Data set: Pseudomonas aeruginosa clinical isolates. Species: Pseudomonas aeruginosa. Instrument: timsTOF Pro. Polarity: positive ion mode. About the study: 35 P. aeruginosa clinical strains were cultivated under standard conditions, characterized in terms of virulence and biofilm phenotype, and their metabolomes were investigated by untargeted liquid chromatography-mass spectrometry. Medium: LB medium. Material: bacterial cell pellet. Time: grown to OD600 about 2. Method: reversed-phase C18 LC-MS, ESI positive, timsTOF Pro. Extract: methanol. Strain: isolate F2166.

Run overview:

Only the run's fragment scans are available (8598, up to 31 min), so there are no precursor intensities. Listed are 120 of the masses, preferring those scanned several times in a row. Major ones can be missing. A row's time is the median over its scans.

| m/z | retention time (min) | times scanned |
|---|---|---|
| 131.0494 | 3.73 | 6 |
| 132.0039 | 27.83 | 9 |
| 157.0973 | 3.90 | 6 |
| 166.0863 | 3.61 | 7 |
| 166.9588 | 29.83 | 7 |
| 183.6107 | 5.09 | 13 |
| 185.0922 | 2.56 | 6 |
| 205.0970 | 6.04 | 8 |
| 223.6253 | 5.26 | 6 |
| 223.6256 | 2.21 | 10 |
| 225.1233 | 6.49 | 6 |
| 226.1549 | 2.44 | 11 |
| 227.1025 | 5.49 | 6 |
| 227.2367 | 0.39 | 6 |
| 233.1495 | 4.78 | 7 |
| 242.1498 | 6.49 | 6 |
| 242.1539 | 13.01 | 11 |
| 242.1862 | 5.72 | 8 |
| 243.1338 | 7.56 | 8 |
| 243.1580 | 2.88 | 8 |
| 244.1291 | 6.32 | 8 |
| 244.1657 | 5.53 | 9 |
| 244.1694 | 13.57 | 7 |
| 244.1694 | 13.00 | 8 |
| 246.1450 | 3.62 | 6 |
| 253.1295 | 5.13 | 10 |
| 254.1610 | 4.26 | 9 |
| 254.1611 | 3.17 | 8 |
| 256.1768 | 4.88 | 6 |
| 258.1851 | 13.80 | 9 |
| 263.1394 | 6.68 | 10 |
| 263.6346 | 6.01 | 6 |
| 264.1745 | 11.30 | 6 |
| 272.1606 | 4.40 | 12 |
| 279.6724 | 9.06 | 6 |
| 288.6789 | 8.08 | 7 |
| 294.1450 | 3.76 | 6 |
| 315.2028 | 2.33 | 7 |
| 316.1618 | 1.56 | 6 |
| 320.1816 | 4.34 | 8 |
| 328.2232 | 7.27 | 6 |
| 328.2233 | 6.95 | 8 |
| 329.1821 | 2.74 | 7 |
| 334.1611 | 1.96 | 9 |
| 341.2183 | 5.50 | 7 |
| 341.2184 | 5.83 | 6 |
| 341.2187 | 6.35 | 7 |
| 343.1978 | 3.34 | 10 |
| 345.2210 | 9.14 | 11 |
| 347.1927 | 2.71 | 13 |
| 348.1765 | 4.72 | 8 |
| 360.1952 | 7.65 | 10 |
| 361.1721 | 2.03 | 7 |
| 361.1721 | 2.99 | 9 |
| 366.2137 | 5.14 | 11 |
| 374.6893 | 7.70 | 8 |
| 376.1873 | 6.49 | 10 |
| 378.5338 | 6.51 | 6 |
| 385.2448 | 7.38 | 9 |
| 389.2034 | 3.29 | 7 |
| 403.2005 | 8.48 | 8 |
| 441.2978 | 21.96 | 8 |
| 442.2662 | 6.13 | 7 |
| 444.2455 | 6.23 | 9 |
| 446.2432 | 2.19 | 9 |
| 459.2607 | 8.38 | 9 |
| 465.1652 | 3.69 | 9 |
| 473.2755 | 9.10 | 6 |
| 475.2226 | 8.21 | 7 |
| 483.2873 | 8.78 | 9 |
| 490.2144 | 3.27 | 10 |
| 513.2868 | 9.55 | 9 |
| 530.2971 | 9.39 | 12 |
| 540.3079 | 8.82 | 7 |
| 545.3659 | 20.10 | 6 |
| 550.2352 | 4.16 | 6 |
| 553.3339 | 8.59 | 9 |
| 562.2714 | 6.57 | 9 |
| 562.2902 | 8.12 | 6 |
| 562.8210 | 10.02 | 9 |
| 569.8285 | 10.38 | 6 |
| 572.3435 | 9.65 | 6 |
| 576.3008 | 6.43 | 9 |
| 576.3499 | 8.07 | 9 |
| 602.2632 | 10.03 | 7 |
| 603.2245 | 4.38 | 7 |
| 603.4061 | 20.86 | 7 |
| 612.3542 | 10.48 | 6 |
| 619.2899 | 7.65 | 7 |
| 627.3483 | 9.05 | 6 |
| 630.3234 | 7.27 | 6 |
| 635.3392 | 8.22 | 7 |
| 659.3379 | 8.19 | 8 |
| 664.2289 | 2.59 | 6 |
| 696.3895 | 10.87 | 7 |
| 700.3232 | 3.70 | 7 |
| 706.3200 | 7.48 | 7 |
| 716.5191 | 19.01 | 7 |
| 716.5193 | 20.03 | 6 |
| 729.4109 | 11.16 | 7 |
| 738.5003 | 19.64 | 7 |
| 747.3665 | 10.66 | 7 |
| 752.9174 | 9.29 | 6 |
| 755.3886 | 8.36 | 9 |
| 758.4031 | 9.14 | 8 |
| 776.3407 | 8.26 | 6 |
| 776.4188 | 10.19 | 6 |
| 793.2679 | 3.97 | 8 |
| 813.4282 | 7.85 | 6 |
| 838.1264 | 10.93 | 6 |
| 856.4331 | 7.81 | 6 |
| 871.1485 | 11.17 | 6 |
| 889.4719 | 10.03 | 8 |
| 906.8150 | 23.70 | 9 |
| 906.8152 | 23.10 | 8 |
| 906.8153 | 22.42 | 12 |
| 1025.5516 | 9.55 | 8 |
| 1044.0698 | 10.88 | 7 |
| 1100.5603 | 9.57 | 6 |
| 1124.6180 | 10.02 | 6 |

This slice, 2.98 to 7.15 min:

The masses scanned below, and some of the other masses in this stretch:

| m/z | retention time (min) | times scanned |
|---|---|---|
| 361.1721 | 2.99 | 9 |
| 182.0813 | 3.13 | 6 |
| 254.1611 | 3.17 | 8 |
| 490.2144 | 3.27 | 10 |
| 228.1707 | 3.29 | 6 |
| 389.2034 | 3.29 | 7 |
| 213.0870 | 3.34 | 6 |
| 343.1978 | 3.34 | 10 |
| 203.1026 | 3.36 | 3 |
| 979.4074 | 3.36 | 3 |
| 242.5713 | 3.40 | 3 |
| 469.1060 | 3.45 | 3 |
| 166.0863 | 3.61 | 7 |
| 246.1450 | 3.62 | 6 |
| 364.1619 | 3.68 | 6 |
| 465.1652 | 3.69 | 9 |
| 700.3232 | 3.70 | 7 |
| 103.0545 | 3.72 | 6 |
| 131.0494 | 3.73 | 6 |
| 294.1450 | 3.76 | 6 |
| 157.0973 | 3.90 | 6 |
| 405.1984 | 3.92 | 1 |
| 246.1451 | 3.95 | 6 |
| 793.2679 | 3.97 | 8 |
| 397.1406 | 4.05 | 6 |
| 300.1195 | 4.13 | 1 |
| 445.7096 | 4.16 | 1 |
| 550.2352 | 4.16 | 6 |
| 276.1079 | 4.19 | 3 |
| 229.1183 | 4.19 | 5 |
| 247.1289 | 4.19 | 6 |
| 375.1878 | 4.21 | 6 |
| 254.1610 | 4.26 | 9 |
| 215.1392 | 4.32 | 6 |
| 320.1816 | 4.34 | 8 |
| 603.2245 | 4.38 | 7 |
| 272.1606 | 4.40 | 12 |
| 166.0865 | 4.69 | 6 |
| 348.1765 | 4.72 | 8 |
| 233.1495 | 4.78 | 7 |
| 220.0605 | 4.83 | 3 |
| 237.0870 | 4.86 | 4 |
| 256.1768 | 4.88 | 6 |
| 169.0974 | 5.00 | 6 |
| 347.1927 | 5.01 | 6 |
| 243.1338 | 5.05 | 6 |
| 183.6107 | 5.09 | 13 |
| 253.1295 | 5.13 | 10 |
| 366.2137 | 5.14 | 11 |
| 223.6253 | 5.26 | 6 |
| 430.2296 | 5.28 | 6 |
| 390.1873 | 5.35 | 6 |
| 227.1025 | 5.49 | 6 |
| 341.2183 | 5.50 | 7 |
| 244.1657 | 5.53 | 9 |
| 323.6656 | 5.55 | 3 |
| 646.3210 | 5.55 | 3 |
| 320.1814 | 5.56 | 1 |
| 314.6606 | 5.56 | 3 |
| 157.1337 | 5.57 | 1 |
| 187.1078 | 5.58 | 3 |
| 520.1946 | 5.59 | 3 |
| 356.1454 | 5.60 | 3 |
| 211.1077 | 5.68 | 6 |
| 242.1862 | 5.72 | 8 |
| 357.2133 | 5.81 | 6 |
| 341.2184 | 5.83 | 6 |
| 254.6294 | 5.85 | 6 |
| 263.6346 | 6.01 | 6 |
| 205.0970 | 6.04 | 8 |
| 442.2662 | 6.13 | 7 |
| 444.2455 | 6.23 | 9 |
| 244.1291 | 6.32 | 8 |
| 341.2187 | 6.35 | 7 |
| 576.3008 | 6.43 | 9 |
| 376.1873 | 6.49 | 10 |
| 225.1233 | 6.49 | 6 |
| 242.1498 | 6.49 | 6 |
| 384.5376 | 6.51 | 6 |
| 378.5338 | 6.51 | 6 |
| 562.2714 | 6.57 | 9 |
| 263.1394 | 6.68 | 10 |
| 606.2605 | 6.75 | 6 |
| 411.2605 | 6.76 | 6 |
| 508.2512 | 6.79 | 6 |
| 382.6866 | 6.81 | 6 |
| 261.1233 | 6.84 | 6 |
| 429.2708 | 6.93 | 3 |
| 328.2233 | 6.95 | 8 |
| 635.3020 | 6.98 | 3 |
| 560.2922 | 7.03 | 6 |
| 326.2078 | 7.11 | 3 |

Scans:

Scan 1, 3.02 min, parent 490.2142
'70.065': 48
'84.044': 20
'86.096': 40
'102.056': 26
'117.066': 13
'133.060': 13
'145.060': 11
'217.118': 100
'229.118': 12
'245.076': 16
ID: Ion C19H32N5O10+, likely [M+H]+ of C19H31N5O10; structure open. Likely class: Polypeptides.
Peak formulas, by exact mass:
70.065 C4H8N+
84.044 C4H6NO+
86.096 C5H12N+
102.056 C4H8NO2+
117.066 C4H9N2O2+
133.060 C4H9N2O3+
145.060 C5H9N2O3+
217.118 C9H17N2O4+
229.118 C10H17N2O4+
245.076 C9H13N2O6+

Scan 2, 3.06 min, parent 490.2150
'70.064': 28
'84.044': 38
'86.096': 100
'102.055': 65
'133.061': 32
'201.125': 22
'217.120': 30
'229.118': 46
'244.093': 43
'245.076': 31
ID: Ion C19H32N5O10+, likely [M+H]+ of C19H31N5O10; structure open. Likely class: Polypeptides.
Peak formulas, by exact mass:
84.044 C4H6NO+
86.096 C5H12N+
102.055 C4H8NO2+
133.061 C4H9N2O3+
229.118 C10H17N2O4+
244.093 C9H14N3O5+
245.076 C7H11N5O5+•

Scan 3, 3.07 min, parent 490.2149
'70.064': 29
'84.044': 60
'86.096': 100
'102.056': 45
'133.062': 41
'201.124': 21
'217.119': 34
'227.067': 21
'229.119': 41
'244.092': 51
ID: Ion C19H32N5O10+, likely [M+H]+ of C19H31N5O10; structure open. Likely class: Polypeptides.
Peak formulas, by exact mass:
70.064 C4H8N+
84.044 C4H6NO+
86.096 C5H12N+
102.056 C4H8NO2+
133.062 C4H9N2O3+
201.124 C9H17N2O3+
217.119 C9H17N2O4+
227.067 C9H11N2O5+
229.119 C10H17N2O4+
244.092 C9H14N3O5+

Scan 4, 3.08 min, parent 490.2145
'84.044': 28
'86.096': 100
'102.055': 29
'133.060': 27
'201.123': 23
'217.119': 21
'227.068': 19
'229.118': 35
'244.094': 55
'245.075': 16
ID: Ion C19H32N5O10+, likely [M+H]+ of C19H31N5O10; structure open. Likely class: Polypeptides.
Peak formulas, by exact mass:
84.044 C4H6NO+
86.096 C5H12N+
102.055 C4H8NO2+
133.060 C4H9N2O3+
201.123 C9H17N2O3+
217.119 C9H17N2O4+
229.118 C10H17N2O4+
244.094 C9H14N3O5+

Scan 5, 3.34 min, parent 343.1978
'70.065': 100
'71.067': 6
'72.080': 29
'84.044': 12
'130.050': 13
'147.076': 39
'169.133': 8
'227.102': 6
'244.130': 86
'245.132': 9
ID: Tentatively Val-Pro-Gln, CC(C)C(N)C(=O)N1CCCC1C(=O)NC(CCC(N)=O)C(=O)O or a related isomer (C15H26N4O5, [M+H]+). Likely class: Carboxylic acids and derivatives.
Peak formulas, by exact mass:
70.065 C4H8N+
72.080 C4H10N+
84.044 C4H6NO+
130.050 C5H8NO3+
147.076 C5H11N2O3+ (C10H16N2O2 lost)
169.133 C9H17N2O+ (C6H10N2O4 lost)
227.102 C10H15N2O4+ (C5H12N2O lost)
244.130 C10H18N3O4+ (C5H9NO lost)

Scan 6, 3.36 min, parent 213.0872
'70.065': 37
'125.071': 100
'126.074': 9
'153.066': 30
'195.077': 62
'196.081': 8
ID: Tentatively O=C(O)CC1NC(=O)C2CCCN2C1=O or a related isomer (C9H12N2O4, [M+H]+).
Peak formulas, by exact mass:
70.065 C4H8N+ (C5H5NO4 lost)
125.071 C6H9N2O+ (C3H4O3 lost)
153.066 C7H9N2O2+ (C2H4O2 lost)
195.077 C9H11N2O3+ (H2O lost)

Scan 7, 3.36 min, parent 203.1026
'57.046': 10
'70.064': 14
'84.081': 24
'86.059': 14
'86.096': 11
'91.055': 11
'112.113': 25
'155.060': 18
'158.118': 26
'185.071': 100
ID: Ion formula probably C8H15N2O4+. Some main peaks are unassigned, so the spectrum may be mixed.

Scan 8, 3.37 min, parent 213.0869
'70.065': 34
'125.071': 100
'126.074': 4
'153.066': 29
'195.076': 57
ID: Tentatively O=C(O)CC1NC(=O)C2CCCN2C1=O or a related isomer (C9H12N2O4, [M+H]+).
Peak formulas, by exact mass:
70.065 C4H8N+ (C5H5NO4 lost)
125.071 C6H9N2O+ (C3H4O3 lost)
153.066 C7H9N2O2+ (C2H4O2 lost)
195.076 C9H11N2O3+ (H2O lost)

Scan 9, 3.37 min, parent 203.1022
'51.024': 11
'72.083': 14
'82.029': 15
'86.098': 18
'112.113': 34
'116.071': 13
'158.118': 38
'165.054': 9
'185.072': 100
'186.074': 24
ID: Ion formula probably C8H15N2O4+. This scan alone may not settle the call.

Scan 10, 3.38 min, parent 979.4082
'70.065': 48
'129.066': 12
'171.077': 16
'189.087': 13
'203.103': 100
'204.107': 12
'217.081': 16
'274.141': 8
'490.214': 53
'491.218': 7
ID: Low-mass fragments fit 129.066 C5H9N2O2+, 70.065 C4H8N+. Possible markers: 70.065 (proline immonium).

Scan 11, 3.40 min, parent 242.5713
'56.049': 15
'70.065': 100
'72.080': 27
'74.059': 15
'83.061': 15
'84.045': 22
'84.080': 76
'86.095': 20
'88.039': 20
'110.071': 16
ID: No annotation.

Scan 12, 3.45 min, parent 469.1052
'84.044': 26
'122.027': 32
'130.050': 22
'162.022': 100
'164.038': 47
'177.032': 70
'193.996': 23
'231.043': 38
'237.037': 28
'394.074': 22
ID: Mass differences fit C2H5NO2 to 394.074. Low-mass fragments fit 130.050 C5H8NO3+, 84.044 C4H6NO+. Possible markers: 84.044 (glutamate or glutamine fragment).

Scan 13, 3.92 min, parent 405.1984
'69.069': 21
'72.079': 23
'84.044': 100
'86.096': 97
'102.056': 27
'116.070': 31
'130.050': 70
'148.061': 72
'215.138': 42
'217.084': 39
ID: Ion formula probably C16H29N4O8+.
Peak formulas, by exact mass:
84.044 C4H6NO+
86.096 C5H12N+
116.070 C5H10NO2+
130.050 C5H8NO3+
148.061 C5H10NO4+
215.138 C10H19N2O3+ (C6H10N2O5 lost)
217.084 C11H11N3O2+•

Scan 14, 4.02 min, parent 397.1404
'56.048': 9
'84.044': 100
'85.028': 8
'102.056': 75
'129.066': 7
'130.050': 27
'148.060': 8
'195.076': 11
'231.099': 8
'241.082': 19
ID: Ranked ion formulas (unconfirmed): C21H21N2O6+, score 0.11. Low-mass fragments fit 130.050 C5H8NO3+, 129.066 C5H9N2O2+, 102.056 C4H8NO2+, 85.028 C4H5O2+, 84.044 C4H6NO+. Possible markers: 84.044 (glutamate or glutamine fragment).

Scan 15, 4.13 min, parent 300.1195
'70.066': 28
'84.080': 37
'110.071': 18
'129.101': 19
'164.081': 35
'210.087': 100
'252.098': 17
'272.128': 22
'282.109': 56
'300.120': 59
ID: Mass differences fit H2O to 282.109. Low-mass fragments fit 110.071 C5H8N3+, 70.066 C4H8N+. Possible markers: 110.071 (histidine immonium), 70.066 (proline immonium).

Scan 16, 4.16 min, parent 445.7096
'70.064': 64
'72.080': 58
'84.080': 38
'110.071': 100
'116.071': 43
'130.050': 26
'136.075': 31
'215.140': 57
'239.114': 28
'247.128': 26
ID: Low-mass fragments fit 130.050 C5H8NO3+, 116.071 C5H10NO2+, 110.071 C5H8N3+, 84.080 C5H10N+, 72.080 C4H10N+. Possible markers: 110.071 (histidine immonium), 84.080 (lysine or pipecolate immonium).

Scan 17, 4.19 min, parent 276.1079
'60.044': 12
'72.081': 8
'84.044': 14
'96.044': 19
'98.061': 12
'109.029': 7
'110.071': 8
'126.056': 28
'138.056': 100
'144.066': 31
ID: The ion is C11H18NO7+. Likely class: Organooxygen compounds.
Peak formulas, by exact mass:
60.044 C2H6NO+
72.081 C4H10N+
84.044 C4H6NO+ (C7H12O6 lost)
96.044 C5H6NO+ (C6H12O6 lost)
98.061 C5H8NO+ (C6H10O6 lost)
109.029 C6H5O2+ (C5H13NO5 lost)
126.056 C6H8NO2+ (C5H10O5 lost)
138.056 C7H8NO2+ (C4H10O5 lost)
144.066 C6H10NO3+ (C5H8O4 lost)

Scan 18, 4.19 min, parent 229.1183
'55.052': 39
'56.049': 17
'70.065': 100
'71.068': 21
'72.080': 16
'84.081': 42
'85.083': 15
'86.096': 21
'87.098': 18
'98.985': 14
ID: The ion is C10H17N2O4+.
Peak formulas, by exact mass:
56.049 C3H6N+ (C7H11NO4 lost)
70.065 C4H8N+ (C6H9NO4 lost)
72.080 C4H10N+ (C6H7NO4 lost)
84.081 C5H10N+ (C5H7NO4 lost)
86.096 C5H12N+ (C5H5NO4 lost)

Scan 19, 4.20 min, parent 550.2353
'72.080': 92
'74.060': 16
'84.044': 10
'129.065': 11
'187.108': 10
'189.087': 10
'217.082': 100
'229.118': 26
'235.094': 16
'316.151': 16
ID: Ion C21H36N5O12+, likely [M+H]+ of C21H35N5O12; structure open. Likely class: Carboxylic acids and derivatives.
Chance of each structure for C21H35N5O12 [M+H]+:
CC(C)C(NC(=O)C(CC(=O)O)NC(=O)C(N)C(C)O)C(=O)NC(CCC(=O)O)C(=O)NC(CO)C(=O)O (in silico), p=13%
something else, p=87%
Peak formulas, by exact mass:
72.080 C4H10N+
74.060 C3H8NO+
84.044 C4H6NO+
129.065 C5H9N2O2+
187.108 C8H15N2O3+
189.087 C7H13N2O4+
217.082 C8H13N2O5+
229.118 C10H17N2O4+
235.094 C8H15N2O6+
316.151 C13H22N3O6+

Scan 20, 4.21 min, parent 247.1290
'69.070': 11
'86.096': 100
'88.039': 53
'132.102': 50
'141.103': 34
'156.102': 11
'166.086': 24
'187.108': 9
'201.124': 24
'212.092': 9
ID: The ion is C10H19N2O5+. Likely class: Carboxylic acids and derivatives.
Peak formulas, by exact mass:
69.070 C5H9+ (C5H10N2O5 lost)
86.096 C5H12N+ (C5H7NO5 lost)
88.039 C3H6NO2+ (C7H13NO3 lost)
132.102 C6H14NO2+ (C4H5NO3 lost)
141.103 C7H13N2O+ (C3H6O4 lost)
156.102 C8H14NO2+ (C2H5NO3 lost)
166.086 C9H12NO2+
187.108 C8H15N2O3+ (C2H4O2 lost)
201.124 C9H17N2O3+ (CH2O2 lost)
212.092 C10H14NO4+ (H2O + NH3 lost)

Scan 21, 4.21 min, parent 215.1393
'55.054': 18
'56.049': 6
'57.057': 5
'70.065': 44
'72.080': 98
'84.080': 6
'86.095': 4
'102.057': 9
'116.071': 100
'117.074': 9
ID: Level 2: Valylproline | C10H18N2O3 | [M+H]+ | CC(C)C(N)C(=O)N1CCCC1C(=O)O. Belongs to Carboxylic acids and derivatives.
Peak formulas, by exact mass:
55.054 C4H7+ (C6H12N2O3 lost)
70.065 C4H8N+ pyrrolinium (proline/pyrrolidine immonium)
72.080 C4H10N+ valine immonium
84.080 C5H10N+ (C5H9NO3 lost)
116.071 C5H10NO2+ (C5H9NO lost)

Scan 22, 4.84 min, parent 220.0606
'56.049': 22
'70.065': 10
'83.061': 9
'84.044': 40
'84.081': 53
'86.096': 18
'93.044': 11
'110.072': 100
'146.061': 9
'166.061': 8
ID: The ion is C11H10NO4+. Another ion of the same compound would help confirm this.

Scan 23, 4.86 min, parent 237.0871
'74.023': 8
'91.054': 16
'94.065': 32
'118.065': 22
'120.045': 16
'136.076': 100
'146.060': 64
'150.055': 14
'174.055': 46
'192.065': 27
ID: Formylkynurenine, C11H12N2O4, [M+H]+, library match (level 2). SMILES NC(CC(=O)c1ccccc1NC=O)C(=O)O. Belongs to Organooxygen compounds.
Peak formulas, by exact mass:
74.023 C2H4NO2+ (C9H9NO2 lost)
91.054 C7H7+ (C4H6N2O4 lost)
94.065 C6H8N+ (C5H5NO4 lost)
118.065 C8H8N+ (C3H5NO4 lost)
120.045 C7H6NO+ (C4H7NO3 lost)
136.076 C8H10NO+ (C3H3NO3 lost)
146.060 C9H8NO+ (C2H5NO3 lost)
150.055 C8H8NO2+ (C3H5NO2 lost)
174.055 C10H8NO2+ (CH5NO2 lost)
192.065 C10H10NO3+ (CH3NO lost)

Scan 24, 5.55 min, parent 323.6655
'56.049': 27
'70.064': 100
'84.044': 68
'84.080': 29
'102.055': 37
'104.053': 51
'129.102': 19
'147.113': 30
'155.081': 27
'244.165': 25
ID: Low-mass fragments fit 102.055 C4H8NO2+, 84.080 C5H10N+, 84.044 C4H6NO+, 70.064 C4H8N+, 56.049 C3H6N+. Possible markers: 84.080 (lysine or pipecolate immonium), 84.044 (glutamate or glutamine fragment), 70.064 (proline immonium).

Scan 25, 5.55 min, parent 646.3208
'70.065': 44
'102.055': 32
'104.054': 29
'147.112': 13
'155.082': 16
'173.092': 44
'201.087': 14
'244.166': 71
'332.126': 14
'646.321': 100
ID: Tentatively CSCCC(NC(=O)C(C)NC(=O)C(N)CCC(=O)O)C(=O)NC(C)C(=O)N1CCCC1C(=O)NC(CCCCN)C(=O)O or a related isomer (C27H47N7O9S, [M+H]+). Likely class: Polypeptides.
Peak formulas, by exact mass:
70.065 C4H8N+
102.055 C4H8NO2+
104.054 C4H10NS+
147.112 C6H15N2O2+
155.082 C7H11N2O2+
173.092 C7H13N2O3+
201.087 C8H13N2O4+
244.166 C11H22N3O3+
646.321 C27H48N7O9S+ (precursor)

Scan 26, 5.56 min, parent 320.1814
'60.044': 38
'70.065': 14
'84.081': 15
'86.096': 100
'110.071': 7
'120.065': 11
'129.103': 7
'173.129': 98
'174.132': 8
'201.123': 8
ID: Ion C13H26N3O6+, likely [M+H]+ of C13H25N3O6; structure open. Likely class: Polypeptides.
Peak formulas, by exact mass:
60.044 C2H6NO+
70.065 C4H8N+
84.081 C5H10N+
86.096 C5H12N+
110.071 C5H8N3+
120.065 C4H10NO3+
129.103 C6H13N2O+ (C7H13NO5 lost)
173.129 C8H17N2O2+ (C5H9NO4 lost)
201.123 C9H17N2O3+ (C4H9NO3 lost)

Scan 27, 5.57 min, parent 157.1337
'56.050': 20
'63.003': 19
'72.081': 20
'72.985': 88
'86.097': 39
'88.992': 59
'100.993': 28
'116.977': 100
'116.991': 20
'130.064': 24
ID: Ion formula probably C8H17N2O+. The call may need more than this one scan. Some main peaks are unassigned, so the spectrum may be mixed.

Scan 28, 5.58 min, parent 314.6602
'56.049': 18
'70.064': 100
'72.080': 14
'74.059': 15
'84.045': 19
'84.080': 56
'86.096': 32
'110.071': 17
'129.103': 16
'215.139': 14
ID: Low-mass fragments fit 110.071 C5H8N3+, 84.080 C5H10N+, 84.045 C4H6NO+, 70.064 C4H8N+. Possible markers: 110.071 (histidine immonium), 84.080 (lysine or pipecolate immonium), 84.045 (glutamate or glutamine fragment).

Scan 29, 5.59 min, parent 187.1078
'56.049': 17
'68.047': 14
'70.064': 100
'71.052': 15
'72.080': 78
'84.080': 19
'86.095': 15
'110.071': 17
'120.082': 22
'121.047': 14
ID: The ion is C8H15N2O3+. May be an in-source fragment.

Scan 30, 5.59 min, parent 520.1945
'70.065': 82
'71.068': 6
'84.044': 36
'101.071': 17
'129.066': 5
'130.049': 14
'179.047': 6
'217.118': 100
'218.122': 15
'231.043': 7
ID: Low-mass fragments fit 130.049 C5H8NO3+, 129.066 C5H9N2O2+, 101.071 C4H9N2O+, 84.044 C4H6NO+, 70.065 C4H8N+. Possible markers: 84.044 (glutamate or glutamine fragment), 70.065 (proline immonium).

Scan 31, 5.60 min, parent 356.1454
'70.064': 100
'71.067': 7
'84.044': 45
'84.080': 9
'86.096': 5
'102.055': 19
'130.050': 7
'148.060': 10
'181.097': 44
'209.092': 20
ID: Ion C15H22N3O7+, likely [M+H]+ of C15H21N3O7; structure open. Likely class: Polypeptides.
Chance of each structure:
O=C(O)CCC(NC(=O)C1CCCN1C(=O)C1CCC(=O)N1)C(=O)O as [M+H]+ (in silico), p=18%
Glu-Pro-Glu, NC(CCC(=O)O)C(=O)N1CCCC1C(=O)NC(CCC(=O)O)C(=O)O as [M+H-H2O]+, p=4%
something else, p=78%
Peak formulas, by exact mass:
70.064 C4H8N+
84.044 C4H6NO+
84.080 C5H10N+
86.096 C5H12N+
102.055 C4H8NO2+
130.050 C5H8NO3+
148.060 C5H10NO4+
181.097 C9H13N2O2+ (C6H9NO5 lost)
209.092 C10H13N2O3+ (C5H9NO4 lost)

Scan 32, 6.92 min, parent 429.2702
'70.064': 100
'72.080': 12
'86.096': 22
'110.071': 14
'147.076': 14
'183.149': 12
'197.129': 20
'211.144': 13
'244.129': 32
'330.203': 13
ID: Ion C20H37N4O6+, likely [M+H]+ of C20H36N4O6; structure open. Likely class: Polypeptides.
Chance of each structure for C20H36N4O6 [M+H]+:
CCC(C)C(NC(=O)C1CCCN1C(=O)C(N)C(C)C)C(=O)NC(C(=O)O)C(C)O (in silico), p=8%
CC(C)CC(NC(=O)C1CCCN1C(=O)C(N)C(C)C)C(=O)NC(C(=O)O)C(C)O (in silico), p=4%
something else, p=88%
Peak formulas, by exact mass:
70.064 C4H8N+
72.080 C4H10N+
86.096 C5H12N+
110.071 C5H8N3+
147.076 C5H11N2O3+
183.149 C10H19N2O+
197.129 C10H17N2O2+
211.144 C11H19N2O2+
244.129 C10H18N3O4+ (C10H19NO2 lost)
330.203 C15H28N3O5+ (C5H9NO lost)

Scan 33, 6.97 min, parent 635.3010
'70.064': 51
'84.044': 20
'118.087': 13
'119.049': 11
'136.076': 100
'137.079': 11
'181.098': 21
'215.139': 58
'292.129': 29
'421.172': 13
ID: Ion C29H43N6O10+, likely [M+H]+ of C29H42N6O10; structure open. Likely class: Carboxylic acids and derivatives.
Chance of each structure for C29H42N6O10 [M+H]+:
CC(C)C(NC(=O)C1CCCN1C(=O)C(CCC(=O)O)NC(=O)C(CCC(N)=O)NC(=O)C(N)Cc1ccc(O)cc1)C(=O)O (in silico), p=23%
something else, p=77%
Peak formulas, by exact mass:
70.064 C4H8N+
84.044 C4H6NO+
118.087 C5H12NO2+
119.049 C8H7O+
136.076 C8H10NO+
181.098 C9H13N2O2+
215.139 C10H19N2O3+
292.129 C14H18N3O4+
421.172 C19H25N4O7+

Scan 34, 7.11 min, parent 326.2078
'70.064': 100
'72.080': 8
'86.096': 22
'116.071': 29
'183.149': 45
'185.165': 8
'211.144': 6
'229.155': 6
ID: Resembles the [M+H]+ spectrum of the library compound (CCCNC(=O)C1OC1C(=O)NC(C(=O)N1CCCC1C(=O)O)C(C)CC, m/z 384.2129); the precursor differs by -C2H2O2. Ion C16H28N3O4+, neutral C16H27N3O4. Treat the relationship as a lead only.
Peak formulas, by exact mass:
70.064 C4H8N+
72.080 C4H10N+
86.096 C5H12N+
116.071 C5H10NO2+
183.149 C10H19N2O+ (C6H9NO3 lost)
211.144 C11H19N2O2+ (C5H9NO2 lost)
229.155 C11H21N2O3+ (C5H7NO lost)

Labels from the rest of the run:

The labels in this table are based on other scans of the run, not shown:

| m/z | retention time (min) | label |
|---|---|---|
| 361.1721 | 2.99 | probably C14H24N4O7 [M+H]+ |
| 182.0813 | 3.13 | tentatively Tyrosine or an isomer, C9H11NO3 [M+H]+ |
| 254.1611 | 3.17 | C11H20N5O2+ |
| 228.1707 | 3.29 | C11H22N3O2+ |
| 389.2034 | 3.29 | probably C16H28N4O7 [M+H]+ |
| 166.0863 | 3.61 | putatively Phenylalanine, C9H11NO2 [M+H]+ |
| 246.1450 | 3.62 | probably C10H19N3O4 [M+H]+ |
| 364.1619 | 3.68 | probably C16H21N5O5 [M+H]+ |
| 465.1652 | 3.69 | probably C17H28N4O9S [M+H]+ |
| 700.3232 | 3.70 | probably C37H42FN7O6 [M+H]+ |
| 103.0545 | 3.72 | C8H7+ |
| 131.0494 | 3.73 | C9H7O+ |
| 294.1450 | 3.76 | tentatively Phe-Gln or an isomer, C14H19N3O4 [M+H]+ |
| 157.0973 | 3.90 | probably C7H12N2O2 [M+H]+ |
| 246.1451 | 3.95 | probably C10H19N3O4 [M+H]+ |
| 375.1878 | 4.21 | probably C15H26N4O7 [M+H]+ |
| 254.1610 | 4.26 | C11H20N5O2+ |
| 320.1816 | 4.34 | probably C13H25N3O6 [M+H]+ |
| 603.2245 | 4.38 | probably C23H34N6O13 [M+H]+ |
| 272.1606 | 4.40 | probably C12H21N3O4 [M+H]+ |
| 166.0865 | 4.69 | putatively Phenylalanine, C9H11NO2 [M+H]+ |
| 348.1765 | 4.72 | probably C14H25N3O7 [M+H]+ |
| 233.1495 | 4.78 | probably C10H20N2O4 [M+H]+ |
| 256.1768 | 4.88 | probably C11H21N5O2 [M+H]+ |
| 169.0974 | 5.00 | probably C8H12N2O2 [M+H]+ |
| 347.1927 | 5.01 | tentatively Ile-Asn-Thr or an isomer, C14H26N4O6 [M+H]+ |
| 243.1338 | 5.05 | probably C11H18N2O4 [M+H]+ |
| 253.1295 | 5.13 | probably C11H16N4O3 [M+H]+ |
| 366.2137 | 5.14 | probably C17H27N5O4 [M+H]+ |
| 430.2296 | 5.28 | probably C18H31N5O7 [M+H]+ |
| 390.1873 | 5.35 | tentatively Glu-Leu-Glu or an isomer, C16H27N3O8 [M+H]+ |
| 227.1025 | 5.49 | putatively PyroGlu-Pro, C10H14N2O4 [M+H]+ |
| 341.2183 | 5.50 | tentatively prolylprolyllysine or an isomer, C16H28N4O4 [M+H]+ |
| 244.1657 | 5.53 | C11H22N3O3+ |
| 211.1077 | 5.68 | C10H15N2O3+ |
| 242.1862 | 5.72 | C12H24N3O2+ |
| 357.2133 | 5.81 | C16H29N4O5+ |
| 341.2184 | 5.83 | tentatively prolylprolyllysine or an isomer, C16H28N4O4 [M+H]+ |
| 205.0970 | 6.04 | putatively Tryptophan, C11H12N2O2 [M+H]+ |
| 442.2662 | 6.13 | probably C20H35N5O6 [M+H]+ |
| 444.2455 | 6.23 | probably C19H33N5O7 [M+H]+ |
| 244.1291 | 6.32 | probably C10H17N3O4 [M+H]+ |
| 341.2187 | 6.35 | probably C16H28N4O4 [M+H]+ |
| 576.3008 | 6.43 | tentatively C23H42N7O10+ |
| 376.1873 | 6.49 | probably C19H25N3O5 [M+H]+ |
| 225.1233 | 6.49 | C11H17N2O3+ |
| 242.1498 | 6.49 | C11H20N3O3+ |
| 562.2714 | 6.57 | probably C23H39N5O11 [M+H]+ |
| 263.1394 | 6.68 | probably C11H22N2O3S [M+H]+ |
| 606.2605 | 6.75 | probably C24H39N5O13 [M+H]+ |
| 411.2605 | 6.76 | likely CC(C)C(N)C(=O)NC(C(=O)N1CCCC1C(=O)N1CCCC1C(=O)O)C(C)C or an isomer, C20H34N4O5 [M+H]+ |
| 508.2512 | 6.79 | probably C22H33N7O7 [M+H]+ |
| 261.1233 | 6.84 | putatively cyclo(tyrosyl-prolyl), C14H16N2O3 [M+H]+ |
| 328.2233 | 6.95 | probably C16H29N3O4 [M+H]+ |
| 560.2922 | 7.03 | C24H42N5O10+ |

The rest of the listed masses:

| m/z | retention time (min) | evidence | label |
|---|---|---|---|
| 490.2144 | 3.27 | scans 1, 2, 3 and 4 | probably C19H31N5O10 [M+H]+ |
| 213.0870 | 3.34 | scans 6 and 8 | tentatively O=C(O)CC1NC(=O)C2CCCN2C1=O or an isomer, C9H12N2O4 [M+H]+ |
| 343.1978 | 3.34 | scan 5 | tentatively Val-Pro-Gln or an isomer, C15H26N4O5 [M+H]+ |
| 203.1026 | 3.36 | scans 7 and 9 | tentatively C8H15N2O4+ (the spectrum may be mixed) |
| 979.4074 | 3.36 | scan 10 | unassigned |
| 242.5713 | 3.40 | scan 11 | unassigned |
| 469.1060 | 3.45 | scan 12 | unassigned |
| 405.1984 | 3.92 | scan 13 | tentatively C16H29N4O8+ |
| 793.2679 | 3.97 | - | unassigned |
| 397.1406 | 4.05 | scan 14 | unassigned |
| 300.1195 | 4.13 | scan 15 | unassigned |
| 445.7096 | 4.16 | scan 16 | unassigned |
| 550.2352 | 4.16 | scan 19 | probably C21H35N5O12 [M+H]+ |
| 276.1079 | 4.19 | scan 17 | C11H18NO7+ |
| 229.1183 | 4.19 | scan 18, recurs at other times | C10H17N2O4+ (perhaps background, or a peak's tail) |
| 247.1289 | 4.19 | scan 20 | C10H19N2O5+ |
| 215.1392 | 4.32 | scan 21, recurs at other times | putatively Valylproline, C10H18N2O3 [M+H]+ (perhaps background, or a peak's tail) |
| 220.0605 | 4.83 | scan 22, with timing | probably [M+H-NH3]+ of the molecule that gives 237.0870 (putatively Formylkynurenine) |
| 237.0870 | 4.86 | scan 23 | putatively Formylkynurenine, C11H12N2O4 [M+H]+ |
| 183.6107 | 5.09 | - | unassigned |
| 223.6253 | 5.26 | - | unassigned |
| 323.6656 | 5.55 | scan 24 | unassigned |
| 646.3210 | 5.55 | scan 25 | tentatively CSCCC(NC(=O)C(C)NC(=O)C(N)CCC(=O)O)C(=O)NC(C)C(=O)N1CCCC1C(=O)NC(CCCCN)C(=O)O or an isomer, C27H47N7O9S [M+H]+ |
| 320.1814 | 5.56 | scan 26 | probably C13H25N3O6 [M+H]+ |
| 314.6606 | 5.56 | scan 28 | unassigned |
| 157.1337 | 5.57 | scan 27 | tentatively C8H17N2O+ (the spectrum may be mixed) |
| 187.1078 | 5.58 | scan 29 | probably C8H15N2O3+ |
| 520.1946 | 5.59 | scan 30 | unassigned |
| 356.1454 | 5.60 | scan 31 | probably C15H21N3O7 [M+H]+ |
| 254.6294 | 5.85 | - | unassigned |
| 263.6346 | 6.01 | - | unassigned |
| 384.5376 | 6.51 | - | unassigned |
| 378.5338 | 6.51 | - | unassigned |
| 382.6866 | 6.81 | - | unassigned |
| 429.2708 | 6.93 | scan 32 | probably C20H36N4O6 [M+H]+ |
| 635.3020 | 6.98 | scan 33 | probably C29H42N6O10 [M+H]+ |
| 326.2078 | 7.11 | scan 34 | probably C16H27N3O4 [M+H]+ |

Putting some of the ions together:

- At 4.86 min, 2 masses probably come from one molecule, putatively Formylkynurenine (C11H12N2O4): 237.0870 [M+H]+ and 220.0605 [M+H-NH3]+.